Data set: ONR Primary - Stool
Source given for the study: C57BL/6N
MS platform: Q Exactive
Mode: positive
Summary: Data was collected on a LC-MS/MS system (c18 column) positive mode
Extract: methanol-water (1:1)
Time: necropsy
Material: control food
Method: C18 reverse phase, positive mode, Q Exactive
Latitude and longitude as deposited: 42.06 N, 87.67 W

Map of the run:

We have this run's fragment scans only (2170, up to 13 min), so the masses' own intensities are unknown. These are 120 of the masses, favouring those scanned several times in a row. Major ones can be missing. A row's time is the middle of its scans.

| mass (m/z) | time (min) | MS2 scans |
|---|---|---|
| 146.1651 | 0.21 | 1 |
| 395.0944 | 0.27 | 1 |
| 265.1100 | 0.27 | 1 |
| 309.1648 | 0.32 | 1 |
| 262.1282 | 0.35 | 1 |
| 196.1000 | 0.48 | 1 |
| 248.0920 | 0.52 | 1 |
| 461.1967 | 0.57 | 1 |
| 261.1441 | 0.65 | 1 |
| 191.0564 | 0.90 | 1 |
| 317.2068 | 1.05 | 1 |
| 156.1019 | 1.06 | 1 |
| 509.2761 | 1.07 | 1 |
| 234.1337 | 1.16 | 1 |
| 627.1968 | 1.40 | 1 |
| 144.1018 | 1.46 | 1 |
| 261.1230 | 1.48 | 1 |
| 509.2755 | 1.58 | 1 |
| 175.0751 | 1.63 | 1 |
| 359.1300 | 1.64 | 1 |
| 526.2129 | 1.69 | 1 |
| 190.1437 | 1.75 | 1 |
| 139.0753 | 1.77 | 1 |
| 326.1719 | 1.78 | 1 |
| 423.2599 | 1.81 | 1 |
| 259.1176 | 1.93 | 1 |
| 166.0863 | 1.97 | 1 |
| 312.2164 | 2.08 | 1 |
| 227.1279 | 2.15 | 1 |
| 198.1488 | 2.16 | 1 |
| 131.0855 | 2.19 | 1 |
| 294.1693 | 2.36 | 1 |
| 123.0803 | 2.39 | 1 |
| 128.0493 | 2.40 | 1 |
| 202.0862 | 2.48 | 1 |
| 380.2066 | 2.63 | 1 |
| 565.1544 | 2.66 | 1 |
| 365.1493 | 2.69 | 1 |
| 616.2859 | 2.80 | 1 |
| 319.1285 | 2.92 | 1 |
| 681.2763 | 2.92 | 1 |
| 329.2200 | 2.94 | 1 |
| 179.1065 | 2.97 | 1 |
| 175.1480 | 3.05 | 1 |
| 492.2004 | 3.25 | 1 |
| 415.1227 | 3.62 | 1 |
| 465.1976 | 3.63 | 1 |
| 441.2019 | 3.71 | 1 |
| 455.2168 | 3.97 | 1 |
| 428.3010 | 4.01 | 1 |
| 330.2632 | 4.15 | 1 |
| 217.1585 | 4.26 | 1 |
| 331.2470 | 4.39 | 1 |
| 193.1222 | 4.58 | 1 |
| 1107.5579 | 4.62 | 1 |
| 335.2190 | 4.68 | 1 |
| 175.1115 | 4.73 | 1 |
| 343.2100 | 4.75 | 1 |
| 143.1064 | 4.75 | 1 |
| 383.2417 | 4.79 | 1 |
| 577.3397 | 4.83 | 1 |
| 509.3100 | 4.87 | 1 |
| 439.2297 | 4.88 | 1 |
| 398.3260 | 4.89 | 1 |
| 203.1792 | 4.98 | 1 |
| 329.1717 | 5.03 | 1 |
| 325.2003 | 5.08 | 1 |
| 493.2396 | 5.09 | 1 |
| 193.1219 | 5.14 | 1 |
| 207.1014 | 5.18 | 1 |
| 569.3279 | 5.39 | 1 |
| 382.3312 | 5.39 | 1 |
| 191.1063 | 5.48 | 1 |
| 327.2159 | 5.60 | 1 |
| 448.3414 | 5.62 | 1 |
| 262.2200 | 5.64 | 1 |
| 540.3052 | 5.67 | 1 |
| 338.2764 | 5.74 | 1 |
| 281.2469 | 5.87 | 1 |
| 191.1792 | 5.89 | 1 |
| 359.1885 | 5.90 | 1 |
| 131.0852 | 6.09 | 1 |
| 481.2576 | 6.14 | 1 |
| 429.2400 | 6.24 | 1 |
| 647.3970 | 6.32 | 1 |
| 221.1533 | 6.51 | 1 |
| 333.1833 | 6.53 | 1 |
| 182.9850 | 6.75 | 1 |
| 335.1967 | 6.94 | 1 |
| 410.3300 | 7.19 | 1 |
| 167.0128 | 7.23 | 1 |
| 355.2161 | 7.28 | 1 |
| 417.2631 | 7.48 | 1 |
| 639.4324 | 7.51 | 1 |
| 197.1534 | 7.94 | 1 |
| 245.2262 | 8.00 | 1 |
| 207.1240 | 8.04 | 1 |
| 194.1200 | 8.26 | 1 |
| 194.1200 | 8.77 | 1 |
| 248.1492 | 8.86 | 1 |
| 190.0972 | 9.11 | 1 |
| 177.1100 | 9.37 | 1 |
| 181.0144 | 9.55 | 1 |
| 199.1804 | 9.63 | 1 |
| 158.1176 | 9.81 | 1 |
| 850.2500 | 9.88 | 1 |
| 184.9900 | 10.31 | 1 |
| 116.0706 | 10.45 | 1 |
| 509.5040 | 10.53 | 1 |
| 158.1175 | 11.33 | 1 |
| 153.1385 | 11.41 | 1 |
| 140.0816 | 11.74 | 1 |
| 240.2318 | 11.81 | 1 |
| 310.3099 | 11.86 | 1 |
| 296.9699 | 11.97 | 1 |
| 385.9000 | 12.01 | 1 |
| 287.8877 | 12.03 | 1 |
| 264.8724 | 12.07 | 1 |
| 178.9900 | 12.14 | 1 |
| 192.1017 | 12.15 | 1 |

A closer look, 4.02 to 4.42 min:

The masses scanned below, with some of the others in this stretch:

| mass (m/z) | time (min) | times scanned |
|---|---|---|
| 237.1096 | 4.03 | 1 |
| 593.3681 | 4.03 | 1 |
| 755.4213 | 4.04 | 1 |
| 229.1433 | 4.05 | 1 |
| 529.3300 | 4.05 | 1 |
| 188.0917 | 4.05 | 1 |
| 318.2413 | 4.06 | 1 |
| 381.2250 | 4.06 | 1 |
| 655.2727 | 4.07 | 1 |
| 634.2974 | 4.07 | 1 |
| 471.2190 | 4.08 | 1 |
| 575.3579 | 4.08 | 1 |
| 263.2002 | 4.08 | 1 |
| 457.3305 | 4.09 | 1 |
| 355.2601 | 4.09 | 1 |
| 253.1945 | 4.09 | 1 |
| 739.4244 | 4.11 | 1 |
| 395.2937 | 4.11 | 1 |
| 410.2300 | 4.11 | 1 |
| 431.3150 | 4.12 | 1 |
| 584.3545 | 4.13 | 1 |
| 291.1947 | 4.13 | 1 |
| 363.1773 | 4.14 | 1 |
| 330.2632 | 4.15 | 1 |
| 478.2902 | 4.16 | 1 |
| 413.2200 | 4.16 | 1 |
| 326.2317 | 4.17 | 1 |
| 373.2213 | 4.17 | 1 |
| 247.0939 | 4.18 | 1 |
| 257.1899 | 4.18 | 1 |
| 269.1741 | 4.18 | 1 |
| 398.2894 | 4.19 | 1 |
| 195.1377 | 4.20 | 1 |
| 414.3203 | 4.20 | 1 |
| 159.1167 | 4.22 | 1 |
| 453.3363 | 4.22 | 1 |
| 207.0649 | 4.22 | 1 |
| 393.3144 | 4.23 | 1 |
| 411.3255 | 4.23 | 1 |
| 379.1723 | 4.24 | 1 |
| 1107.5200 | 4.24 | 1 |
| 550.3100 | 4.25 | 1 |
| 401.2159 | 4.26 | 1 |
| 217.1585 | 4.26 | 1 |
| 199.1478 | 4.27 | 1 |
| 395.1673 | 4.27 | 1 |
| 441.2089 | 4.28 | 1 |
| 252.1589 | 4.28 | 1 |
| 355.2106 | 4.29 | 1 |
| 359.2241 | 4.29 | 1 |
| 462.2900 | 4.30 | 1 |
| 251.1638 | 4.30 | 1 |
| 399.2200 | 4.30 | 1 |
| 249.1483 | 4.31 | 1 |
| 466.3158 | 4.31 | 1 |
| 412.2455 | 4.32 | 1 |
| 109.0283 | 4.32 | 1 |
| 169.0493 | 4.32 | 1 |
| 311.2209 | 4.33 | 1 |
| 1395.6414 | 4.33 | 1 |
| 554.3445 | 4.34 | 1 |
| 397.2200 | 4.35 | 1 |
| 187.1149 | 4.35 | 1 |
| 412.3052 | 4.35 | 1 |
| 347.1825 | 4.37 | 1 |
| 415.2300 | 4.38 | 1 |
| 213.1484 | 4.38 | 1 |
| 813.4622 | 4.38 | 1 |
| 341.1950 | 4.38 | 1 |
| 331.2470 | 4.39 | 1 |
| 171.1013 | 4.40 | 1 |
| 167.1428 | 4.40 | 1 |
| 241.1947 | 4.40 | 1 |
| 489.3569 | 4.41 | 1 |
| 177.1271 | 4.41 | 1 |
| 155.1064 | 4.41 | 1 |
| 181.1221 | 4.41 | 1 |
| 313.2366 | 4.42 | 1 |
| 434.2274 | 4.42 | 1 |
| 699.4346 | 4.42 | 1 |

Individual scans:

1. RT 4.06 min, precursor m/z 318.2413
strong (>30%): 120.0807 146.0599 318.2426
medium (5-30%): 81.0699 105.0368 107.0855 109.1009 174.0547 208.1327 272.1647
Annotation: Tentative composition C20H32NO2+. A better scan would help confirm this.
Peak assignments:
  81.0699 = C6H9+
  107.0855 = C8H11+
  109.1009 = C8H13+
  208.1327 = C12H18NO2+
  318.2426 = precursor

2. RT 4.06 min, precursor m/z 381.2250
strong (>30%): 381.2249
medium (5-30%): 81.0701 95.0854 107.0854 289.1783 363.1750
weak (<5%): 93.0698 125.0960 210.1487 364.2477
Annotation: Low-mass fragments fit 125.0960 C8H13O+, 107.0854 C8H11+, 95.0854 C7H11+, 93.0698 C7H9+, 81.0701 C6H9+. No formula scored well. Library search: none.

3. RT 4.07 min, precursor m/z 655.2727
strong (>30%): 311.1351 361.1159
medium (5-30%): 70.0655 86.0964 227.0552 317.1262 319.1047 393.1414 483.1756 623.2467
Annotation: Tentative composition C34H40N4NaO8+.
Peak assignments:
  70.0655 = C4H8N+
  86.0964 = C5H12N+
  227.0552 = C10H11O6+
  311.1351 = C13H19N4O5+
  317.1262 = C18H18N2NaO2+
  361.1159 = C19H18N2NaO4+
  483.1756 = C25H27N2O8+
  623.2467 = C33H36N4NaO7+
Candidates for C34H40N4O8 [M+Na]+, with the chance of each:
  C=CC1=C(C)C(Cc2[nH]c(C3c4[nH]c(CC5NC(=O)C(C)=C5CCO)c(C)c4C(=O)C3C(=O)OC)c(CCC(=O)O)c2C)NC1=O 0.44
  none of these 0.56

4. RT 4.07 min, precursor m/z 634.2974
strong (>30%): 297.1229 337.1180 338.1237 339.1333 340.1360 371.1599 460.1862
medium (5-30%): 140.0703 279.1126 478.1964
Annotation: Low-mass fragments fit 140.0703 C7H10NO2+. No formula scored well. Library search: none.

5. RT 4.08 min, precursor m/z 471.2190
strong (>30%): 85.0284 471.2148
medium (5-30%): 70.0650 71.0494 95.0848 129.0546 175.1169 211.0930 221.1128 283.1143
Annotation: Low-mass fragments fit 129.0546 C6H9O3+, 85.0284 C4H5O2+, 71.0494 C4H7O+, 70.0650 C4H8N+. Often a marker: 70.0650 (proline immonium); isomers are possible. No formula scored well. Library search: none.

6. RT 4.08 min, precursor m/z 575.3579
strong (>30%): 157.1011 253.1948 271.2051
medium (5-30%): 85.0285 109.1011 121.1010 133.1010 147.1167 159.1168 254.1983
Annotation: [M+H]+ of C33H50O8; a weak lead is C=C1CCC2(OC1)OC1CC3C4CC=C5CC(OC6OC(CO)C(O)C(O)C6O)CCC5(C)C4CCC3(C)C1C2C or something close to it.
Peak assignments:
  85.0285 = C4H5O2+
  109.1011 = C8H13+
  121.1010 = C9H13+
  133.1010 = C10H13+
  147.1167 = C11H15+
  157.1011 = C12H13+
  159.1168 = C12H15+
  253.1948 = C19H25+
  271.2051 = C19H27O+
Candidates for C33H50O8 [M+H]+, with the chance of each:
  C=C1CCC2(OC1)OC1CC3C4CC=C5CC(OC6OC(CO)C(O)C(O)C6O)CCC5(C)C4CCC3(C)C1C2C 0.19
  none of these 0.81

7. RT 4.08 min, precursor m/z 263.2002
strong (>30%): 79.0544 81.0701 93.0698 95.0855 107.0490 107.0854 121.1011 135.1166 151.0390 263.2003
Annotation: Low-mass fragments fit 135.1166 C10H15+, 121.1011 C9H13+, 107.0854 C8H11+, 107.0490 C7H7O+, 95.0855 C7H11+, 93.0698 C7H9+, 81.0701 C6H9+, 79.0544 C6H7+. No formula scored well. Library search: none.

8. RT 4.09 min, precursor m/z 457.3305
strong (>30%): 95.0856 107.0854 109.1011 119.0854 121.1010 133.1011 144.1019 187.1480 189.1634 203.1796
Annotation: Low-mass fragments fit 144.1019 C7H14NO2+, 133.1011 C10H13+, 121.1010 C9H13+, 119.0854 C9H11+, 109.1011 C8H13+, 107.0854 C8H11+, 95.0856 C7H11+. No formula scored well. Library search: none.

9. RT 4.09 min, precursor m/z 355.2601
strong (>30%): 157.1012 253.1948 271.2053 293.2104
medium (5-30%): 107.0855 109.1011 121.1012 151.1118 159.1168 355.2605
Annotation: Low-mass fragments fit 159.1168 C12H15+, 151.1118 C10H15O+, 121.1012 C9H13+, 109.1011 C8H13+, 107.0855 C8H11+. No formula scored well. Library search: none.

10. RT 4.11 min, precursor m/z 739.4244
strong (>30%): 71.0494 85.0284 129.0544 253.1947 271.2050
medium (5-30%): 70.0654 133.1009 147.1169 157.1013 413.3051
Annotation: Low-mass fragments fit 157.1013 C12H13+, 147.1169 C11H15+, 133.1009 C10H13+, 129.0544 C6H9O3+, 85.0284 C4H5O2+, 71.0494 C4H7O+, 70.0654 C4H8N+. Often a marker: 70.0654 (proline immonium); isomers are possible. No formula scored well. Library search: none.

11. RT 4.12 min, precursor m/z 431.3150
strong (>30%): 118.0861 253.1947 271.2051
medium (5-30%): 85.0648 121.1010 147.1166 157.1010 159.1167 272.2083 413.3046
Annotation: Ion C27H43O4+, likely [M+H]+ of C27H42O4; structure open. Class: Steroids and steroid derivatives.
Peak assignments:
  85.0648 = C5H9O+
  121.1010 = C9H13+
  147.1166 = C11H15+
  157.1010 = C12H13+
  159.1167 = C12H15+
  253.1947 = C19H25+
  271.2051 = C19H27O+
  413.3046 = C27H41O3+

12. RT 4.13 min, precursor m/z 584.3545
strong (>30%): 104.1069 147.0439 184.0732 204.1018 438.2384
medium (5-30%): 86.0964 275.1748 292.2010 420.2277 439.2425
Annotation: Low-mass fragments fit 104.1069 C5H14NO+, 86.0964 C5H12N+. Often a marker: 104.1069 (choline); isomers are possible. No formula scored well. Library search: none.

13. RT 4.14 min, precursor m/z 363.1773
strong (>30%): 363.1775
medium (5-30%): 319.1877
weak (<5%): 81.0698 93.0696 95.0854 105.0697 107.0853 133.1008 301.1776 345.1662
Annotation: Tentative composition C18H28NaO6+.
Peak assignments:
  81.0698 = C6H9+
  93.0696 = C7H9+
  95.0854 = C7H11+
  105.0697 = C8H9+
  107.0853 = C8H11+
  133.1008 = C10H13+
  301.1776 = C17H26NaO3+
  319.1877 = C17H28NaO4+
  345.1662 = C18H26NaO5+
  363.1775 = precursor

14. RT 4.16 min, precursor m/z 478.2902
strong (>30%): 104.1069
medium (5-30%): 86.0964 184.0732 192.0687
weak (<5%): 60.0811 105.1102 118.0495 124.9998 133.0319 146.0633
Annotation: Ion C23H45NO7P+, likely [M+H]+ of C23H44NO7P; structure open. Class: Glycerophospholipids.
Peak assignments:
  86.0964 = C5H12N+
  104.1069 = C5H14NO+
  118.0495 = C4H8NO3+
  184.0732 = C5H15NO4P+

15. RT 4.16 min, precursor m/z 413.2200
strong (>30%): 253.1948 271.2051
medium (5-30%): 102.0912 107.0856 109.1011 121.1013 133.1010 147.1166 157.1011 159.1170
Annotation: Low-mass fragments fit 159.1170 C12H15+, 157.1011 C12H13+, 147.1166 C11H15+, 133.1010 C10H13+, 121.1013 C9H13+, 109.1011 C8H13+, 107.0856 C8H11+, 102.0912 C5H12NO+. No formula scored well. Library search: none.

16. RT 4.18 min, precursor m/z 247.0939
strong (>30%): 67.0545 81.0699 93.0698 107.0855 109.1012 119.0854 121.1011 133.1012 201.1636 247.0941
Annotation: Tentative composition C12H16NaO4+. This spectrum alone may not be enough to confirm it.
Peak assignments:
  67.0545 = C5H7+
  81.0699 = C6H9+
  93.0698 = C7H9+
  107.0855 = C8H11+
  109.1012 = C8H13+
  119.0854 = C9H11+
  121.1011 = C9H13+
  133.1012 = C10H13+
  247.0941 = precursor

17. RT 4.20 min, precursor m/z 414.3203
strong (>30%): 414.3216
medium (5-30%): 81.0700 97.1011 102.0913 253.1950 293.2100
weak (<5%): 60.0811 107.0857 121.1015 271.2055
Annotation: Candidate ion formulas, none certain: C23H44NO5+ 0.54. Under C23H44NO5+: fragment formulas: 121.1015 C9H13+, 107.0857 C8H11+, 102.0913 C5H12NO+, 97.1011 C7H13+, 81.0700 C6H9+, 60.0811 C3H10N+. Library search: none.

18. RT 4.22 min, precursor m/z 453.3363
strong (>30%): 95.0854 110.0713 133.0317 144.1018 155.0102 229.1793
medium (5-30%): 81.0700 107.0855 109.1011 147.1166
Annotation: Low-mass fragments fit 147.1166 C11H15+, 144.1018 C7H14NO2+, 110.0713 C5H8N3+, 109.1011 C8H13+, 107.0855 C8H11+, 95.0854 C7H11+, 81.0700 C6H9+. Often a marker: 110.0713 (histidine immonium); isomers are possible. No formula scored well. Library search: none.

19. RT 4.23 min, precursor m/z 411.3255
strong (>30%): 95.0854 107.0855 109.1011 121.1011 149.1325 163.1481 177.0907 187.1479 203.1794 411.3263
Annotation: Low-mass fragments fit 163.1481 C12H19+, 149.1325 C11H17+, 121.1011 C9H13+, 109.1011 C8H13+, 107.0855 C8H11+, 95.0854 C7H11+. No formula scored well. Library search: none.

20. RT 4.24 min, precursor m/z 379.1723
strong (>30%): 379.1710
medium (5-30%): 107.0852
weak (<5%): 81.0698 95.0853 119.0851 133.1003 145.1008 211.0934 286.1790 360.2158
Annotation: Low-mass fragments fit 145.1008 C11H13+, 119.0851 C9H11+, 107.0852 C8H11+, 95.0853 C7H11+, 81.0698 C6H9+. No formula scored well. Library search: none.

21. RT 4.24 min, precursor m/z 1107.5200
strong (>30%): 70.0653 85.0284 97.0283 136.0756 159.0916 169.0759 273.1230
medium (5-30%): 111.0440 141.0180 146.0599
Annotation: Low-mass fragments fit 159.0916 C10H11N2+, 141.0180 C6H5O4+, 136.0756 C8H10NO+, 111.0440 C6H7O2+, 97.0283 C5H5O2+, 85.0284 C4H5O2+, 70.0653 C4H8N+. Often a marker: 159.0916 (tryptophan immonium), 136.0756 (tyrosine immonium), 70.0653 (proline immonium); isomers are possible. No formula scored well. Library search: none.

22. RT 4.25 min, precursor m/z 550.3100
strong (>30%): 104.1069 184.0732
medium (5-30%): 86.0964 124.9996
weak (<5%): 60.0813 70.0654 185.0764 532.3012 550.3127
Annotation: Low-mass fragments fit 104.1069 C5H14NO+, 86.0964 C5H12N+. Often a marker: 104.1069 (choline); isomers are possible. No formula scored well. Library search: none.

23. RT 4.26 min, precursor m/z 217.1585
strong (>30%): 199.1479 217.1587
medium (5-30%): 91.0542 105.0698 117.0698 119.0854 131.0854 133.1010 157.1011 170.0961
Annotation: Losses from the precursor: H2O to 199.1479. Low-mass fragments fit 157.1011 C12H13+, 133.1010 C10H13+, 131.0854 C10H11+, 119.0854 C9H11+, 117.0698 C9H9+, 105.0698 C8H9+, 91.0542 C7H7+. Often a marker: 91.0542 (benzyl or tropylium); isomers are possible. No formula scored well. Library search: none.

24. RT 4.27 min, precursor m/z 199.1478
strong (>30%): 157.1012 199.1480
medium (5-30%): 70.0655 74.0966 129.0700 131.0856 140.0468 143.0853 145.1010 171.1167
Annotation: Losses from the precursor: C2H4 to 171.1167, C3H6 to 157.1012, C4H8 to 143.0853, C5H8 to 131.0856. Low-mass fragments fit 171.1167 C13H15+, 157.1012 C12H13+, 145.1010 C11H13+, 143.0853 C11H11+, 131.0856 C10H11+, 129.0700 C10H9+. No formula scored well. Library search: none.

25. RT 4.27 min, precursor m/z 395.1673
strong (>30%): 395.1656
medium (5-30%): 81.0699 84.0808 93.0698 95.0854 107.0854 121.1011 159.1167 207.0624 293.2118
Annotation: Low-mass fragments fit 159.1167 C12H15+, 121.1011 C9H13+, 107.0854 C8H11+, 95.0854 C7H11+, 93.0698 C7H9+, 84.0808 C5H10N+, 81.0699 C6H9+. Often a marker: 84.0808 (lysine or pipecolate immonium); isomers are possible. No formula scored well. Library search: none.

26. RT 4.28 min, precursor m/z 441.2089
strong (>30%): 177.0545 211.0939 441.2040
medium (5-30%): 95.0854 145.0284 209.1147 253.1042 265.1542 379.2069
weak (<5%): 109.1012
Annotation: Low-mass fragments fit 109.1012 C8H13+, 95.0854 C7H11+. No formula scored well. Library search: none.

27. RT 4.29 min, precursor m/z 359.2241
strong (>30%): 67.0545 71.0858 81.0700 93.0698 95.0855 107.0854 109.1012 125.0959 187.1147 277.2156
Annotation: Tentative composition C22H31O4+.
Peak assignments:
  67.0545 = C5H7+
  71.0858 = C5H11+
  81.0700 = C6H9+
  93.0698 = C7H9+
  95.0855 = C7H11+
  107.0854 = C8H11+
  109.1012 = C8H13+
  125.0959 = C8H13O+
  277.2156 = C18H29O2+

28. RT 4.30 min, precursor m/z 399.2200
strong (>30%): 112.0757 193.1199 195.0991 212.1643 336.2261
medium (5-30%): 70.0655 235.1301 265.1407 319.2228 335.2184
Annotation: Low-mass fragments fit 112.0757 C6H10NO+, 70.0655 C4H8N+. Often a marker: 70.0655 (proline immonium); isomers are possible. No formula scored well. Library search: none.

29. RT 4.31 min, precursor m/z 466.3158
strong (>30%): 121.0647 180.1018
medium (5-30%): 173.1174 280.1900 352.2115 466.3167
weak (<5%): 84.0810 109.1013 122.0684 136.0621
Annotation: Tentative composition C26H44NO6+.
Peak assignments:
  121.0647 = C8H9O+
  173.1174 = C9H17O3+
  180.1018 = C10H14NO2+
  280.1900 = C16H26NO3+
  352.2115 = C19H30NO5+
  466.3167 = precursor

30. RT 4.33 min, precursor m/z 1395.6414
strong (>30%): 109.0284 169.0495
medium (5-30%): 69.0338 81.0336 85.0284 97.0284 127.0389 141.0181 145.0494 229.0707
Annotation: Low-mass fragments fit 169.0495 C8H9O4+, 145.0494 C6H9O4+, 141.0181 C6H5O4+, 127.0389 C6H7O3+, 109.0284 C6H5O2+, 97.0284 C5H5O2+, 85.0284 C4H5O2+, 81.0336 C5H5O+, 69.0338 C4H5O+. No formula scored well. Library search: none.

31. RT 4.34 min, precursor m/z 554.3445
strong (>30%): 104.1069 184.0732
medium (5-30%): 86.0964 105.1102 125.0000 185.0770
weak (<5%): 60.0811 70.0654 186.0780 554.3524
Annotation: A weak lead: PC 18:0;O, C26H52NO9P, [M+H]+.
Peak assignments:
  86.0964 = C5H12N+
  104.1069 = C5H14NO+
  125.0000 = C2H6O4P+
  184.0732 = C5H15NO4P+

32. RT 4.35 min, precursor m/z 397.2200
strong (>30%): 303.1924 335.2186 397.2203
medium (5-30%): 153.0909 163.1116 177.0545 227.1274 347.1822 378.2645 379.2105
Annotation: Ion C21H33O7+, likely [M+H]+ of C21H32O7; structure open. A better scan would help confirm this.
Peak assignments:
  153.0909 = C9H13O2+
  163.1116 = C11H15O+
  177.0545 = C10H9O3+
  227.1274 = C12H19O4+
  379.2105 = C21H31O6+
  397.2203 = precursor

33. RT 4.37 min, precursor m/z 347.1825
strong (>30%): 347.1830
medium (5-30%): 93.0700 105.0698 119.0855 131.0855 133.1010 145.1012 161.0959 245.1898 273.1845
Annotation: Ion C18H28NaO5+, likely [M+Na]+ of C18H28O5; structure open.
Peak assignments:
  93.0700 = C7H9+
  105.0698 = C8H9+
  119.0855 = C9H11+
  131.0855 = C10H11+
  133.1010 = C10H13+
  145.1012 = C11H13+
  161.0959 = C11H13O+
  245.1898 = C17H25O+
  273.1845 = C18H25O2+
  347.1830 = precursor

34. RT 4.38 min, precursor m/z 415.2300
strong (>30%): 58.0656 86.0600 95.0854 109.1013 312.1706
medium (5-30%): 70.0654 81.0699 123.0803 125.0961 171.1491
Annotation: Low-mass fragments fit 171.1491 C9H19N2O+, 125.0961 C8H13O+, 123.0803 C8H11O+, 109.1013 C8H13+, 95.0854 C7H11+, 86.0600 C4H8NO+, 81.0699 C6H9+, 70.0654 C4H8N+, 58.0656 C3H8N+. Often a marker: 70.0654 (proline immonium); isomers are possible. No formula scored well. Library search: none.

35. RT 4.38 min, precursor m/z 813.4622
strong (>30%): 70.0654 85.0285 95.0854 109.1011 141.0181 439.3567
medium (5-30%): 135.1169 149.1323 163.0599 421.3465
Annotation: Low-mass fragments fit 163.0599 C6H11O5+, 149.1323 C11H17+, 141.0181 C6H5O4+, 135.1169 C10H15+, 109.1011 C8H13+, 95.0854 C7H11+, 85.0285 C4H5O2+, 70.0654 C4H8N+. Often a marker: 163.0599 (hexose oxonium), 70.0654 (proline immonium); isomers are possible. No formula scored well. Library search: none.

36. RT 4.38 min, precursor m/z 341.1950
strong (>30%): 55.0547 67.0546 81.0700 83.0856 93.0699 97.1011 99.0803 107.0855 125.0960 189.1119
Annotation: Low-mass fragments fit 125.0960 C8H13O+, 107.0855 C8H11+, 99.0803 C6H11O+, 97.1011 C7H13+, 93.0699 C7H9+, 83.0856 C6H11+, 81.0700 C6H9+, 67.0546 C5H7+, 55.0547 C4H7+. No formula scored well. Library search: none.

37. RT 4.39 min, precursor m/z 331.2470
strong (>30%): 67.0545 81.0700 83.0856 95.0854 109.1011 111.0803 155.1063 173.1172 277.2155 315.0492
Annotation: Tentative composition C18H35O5+.
Peak assignments:
  67.0545 = C5H7+
  81.0700 = C6H9+
  83.0856 = C6H11+
  95.0854 = C7H11+
  109.1011 = C8H13+
  111.0803 = C7H11O+
  155.1063 = C9H15O2+
  173.1172 = C9H17O3+
  277.2155 = C18H29O2+

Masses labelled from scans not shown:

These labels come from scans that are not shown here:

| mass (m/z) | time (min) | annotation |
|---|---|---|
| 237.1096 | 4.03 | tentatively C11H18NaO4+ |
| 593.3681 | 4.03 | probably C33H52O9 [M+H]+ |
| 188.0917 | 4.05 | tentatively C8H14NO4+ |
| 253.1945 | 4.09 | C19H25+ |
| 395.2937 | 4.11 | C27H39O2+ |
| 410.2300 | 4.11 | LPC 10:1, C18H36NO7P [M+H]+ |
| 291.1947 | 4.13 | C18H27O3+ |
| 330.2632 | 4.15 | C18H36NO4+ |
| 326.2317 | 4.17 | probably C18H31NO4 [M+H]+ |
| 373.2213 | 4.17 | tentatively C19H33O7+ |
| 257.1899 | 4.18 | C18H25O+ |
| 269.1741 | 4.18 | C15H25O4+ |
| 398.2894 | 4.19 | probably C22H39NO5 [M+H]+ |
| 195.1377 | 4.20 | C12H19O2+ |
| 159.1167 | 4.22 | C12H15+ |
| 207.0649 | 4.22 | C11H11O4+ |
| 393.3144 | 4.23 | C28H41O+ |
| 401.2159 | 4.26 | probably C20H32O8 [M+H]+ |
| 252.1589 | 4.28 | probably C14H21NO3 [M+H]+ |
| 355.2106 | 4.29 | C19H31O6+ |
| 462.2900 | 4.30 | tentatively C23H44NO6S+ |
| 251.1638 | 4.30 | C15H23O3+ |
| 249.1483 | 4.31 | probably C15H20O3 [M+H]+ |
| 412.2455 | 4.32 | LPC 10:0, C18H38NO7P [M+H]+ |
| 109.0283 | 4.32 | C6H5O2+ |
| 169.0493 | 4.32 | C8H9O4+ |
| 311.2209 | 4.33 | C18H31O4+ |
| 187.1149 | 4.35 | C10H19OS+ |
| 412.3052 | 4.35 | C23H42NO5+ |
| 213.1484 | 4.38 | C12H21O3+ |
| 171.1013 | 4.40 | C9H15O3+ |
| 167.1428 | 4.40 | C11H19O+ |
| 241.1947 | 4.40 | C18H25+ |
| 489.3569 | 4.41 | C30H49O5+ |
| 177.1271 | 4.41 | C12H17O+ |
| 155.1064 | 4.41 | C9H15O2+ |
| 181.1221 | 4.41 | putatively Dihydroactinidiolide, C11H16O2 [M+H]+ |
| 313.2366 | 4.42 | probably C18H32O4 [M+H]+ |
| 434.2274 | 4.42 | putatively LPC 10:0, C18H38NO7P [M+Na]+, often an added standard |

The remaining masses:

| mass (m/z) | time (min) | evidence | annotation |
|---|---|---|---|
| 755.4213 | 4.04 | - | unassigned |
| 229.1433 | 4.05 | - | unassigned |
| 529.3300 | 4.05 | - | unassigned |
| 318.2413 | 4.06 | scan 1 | tentatively C20H32NO2+ |
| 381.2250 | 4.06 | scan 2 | unassigned |
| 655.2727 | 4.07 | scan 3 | tentatively C34H40N4NaO8+ |
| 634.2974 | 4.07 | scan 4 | unassigned |
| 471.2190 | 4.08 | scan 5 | unassigned |
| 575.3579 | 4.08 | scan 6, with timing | tentatively C=C1CCC2(OC1)OC1CC3C4CC=C5CC(OC6OC(CO)C(O)C(O)C6O)CCC5(C)C4CCC3(C)C1C2C or an isomer, C33H50O8 [M+H]+, though it may just be [M+H-H2O]+ of the molecule that gives 593.3681 (C33H52O9) |
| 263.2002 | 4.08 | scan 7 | unassigned |
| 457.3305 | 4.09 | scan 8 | unassigned |
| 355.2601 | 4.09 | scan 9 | unassigned |
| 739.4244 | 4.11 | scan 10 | unassigned |
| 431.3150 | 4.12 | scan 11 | probably C27H42O4 [M+H]+ |
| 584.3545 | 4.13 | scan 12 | unassigned |
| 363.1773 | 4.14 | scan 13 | tentatively C18H28NaO6+ |
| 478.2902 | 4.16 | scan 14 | probably C23H44NO7P [M+H]+ |
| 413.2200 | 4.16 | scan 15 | unassigned |
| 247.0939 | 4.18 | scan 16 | tentatively C12H16NaO4+ |
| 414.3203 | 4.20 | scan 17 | unassigned |
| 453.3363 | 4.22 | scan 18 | unassigned |
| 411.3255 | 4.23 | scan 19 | unassigned |
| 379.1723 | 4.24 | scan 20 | unassigned |
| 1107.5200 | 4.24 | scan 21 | unassigned |
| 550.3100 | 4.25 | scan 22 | unassigned |
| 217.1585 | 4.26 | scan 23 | unassigned |
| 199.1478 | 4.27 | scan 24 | unassigned |
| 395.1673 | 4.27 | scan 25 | unassigned |
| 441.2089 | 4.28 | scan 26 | unassigned |
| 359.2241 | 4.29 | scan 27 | tentatively C22H31O4+ |
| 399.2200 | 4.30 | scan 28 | unassigned |
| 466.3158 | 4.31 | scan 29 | tentatively C26H44NO6+ |
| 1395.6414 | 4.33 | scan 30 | unassigned |
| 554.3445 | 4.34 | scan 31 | tentatively PC 18:0;O, C26H52NO9P [M+H]+ |
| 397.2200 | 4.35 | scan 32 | probably C21H32O7 [M+H]+ |
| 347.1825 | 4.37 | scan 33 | probably C18H28O5 [M+Na]+ |
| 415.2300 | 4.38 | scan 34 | unassigned |
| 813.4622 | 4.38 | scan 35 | unassigned |
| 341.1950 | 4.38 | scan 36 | unassigned |
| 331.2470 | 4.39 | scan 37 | tentatively C18H35O5+ |
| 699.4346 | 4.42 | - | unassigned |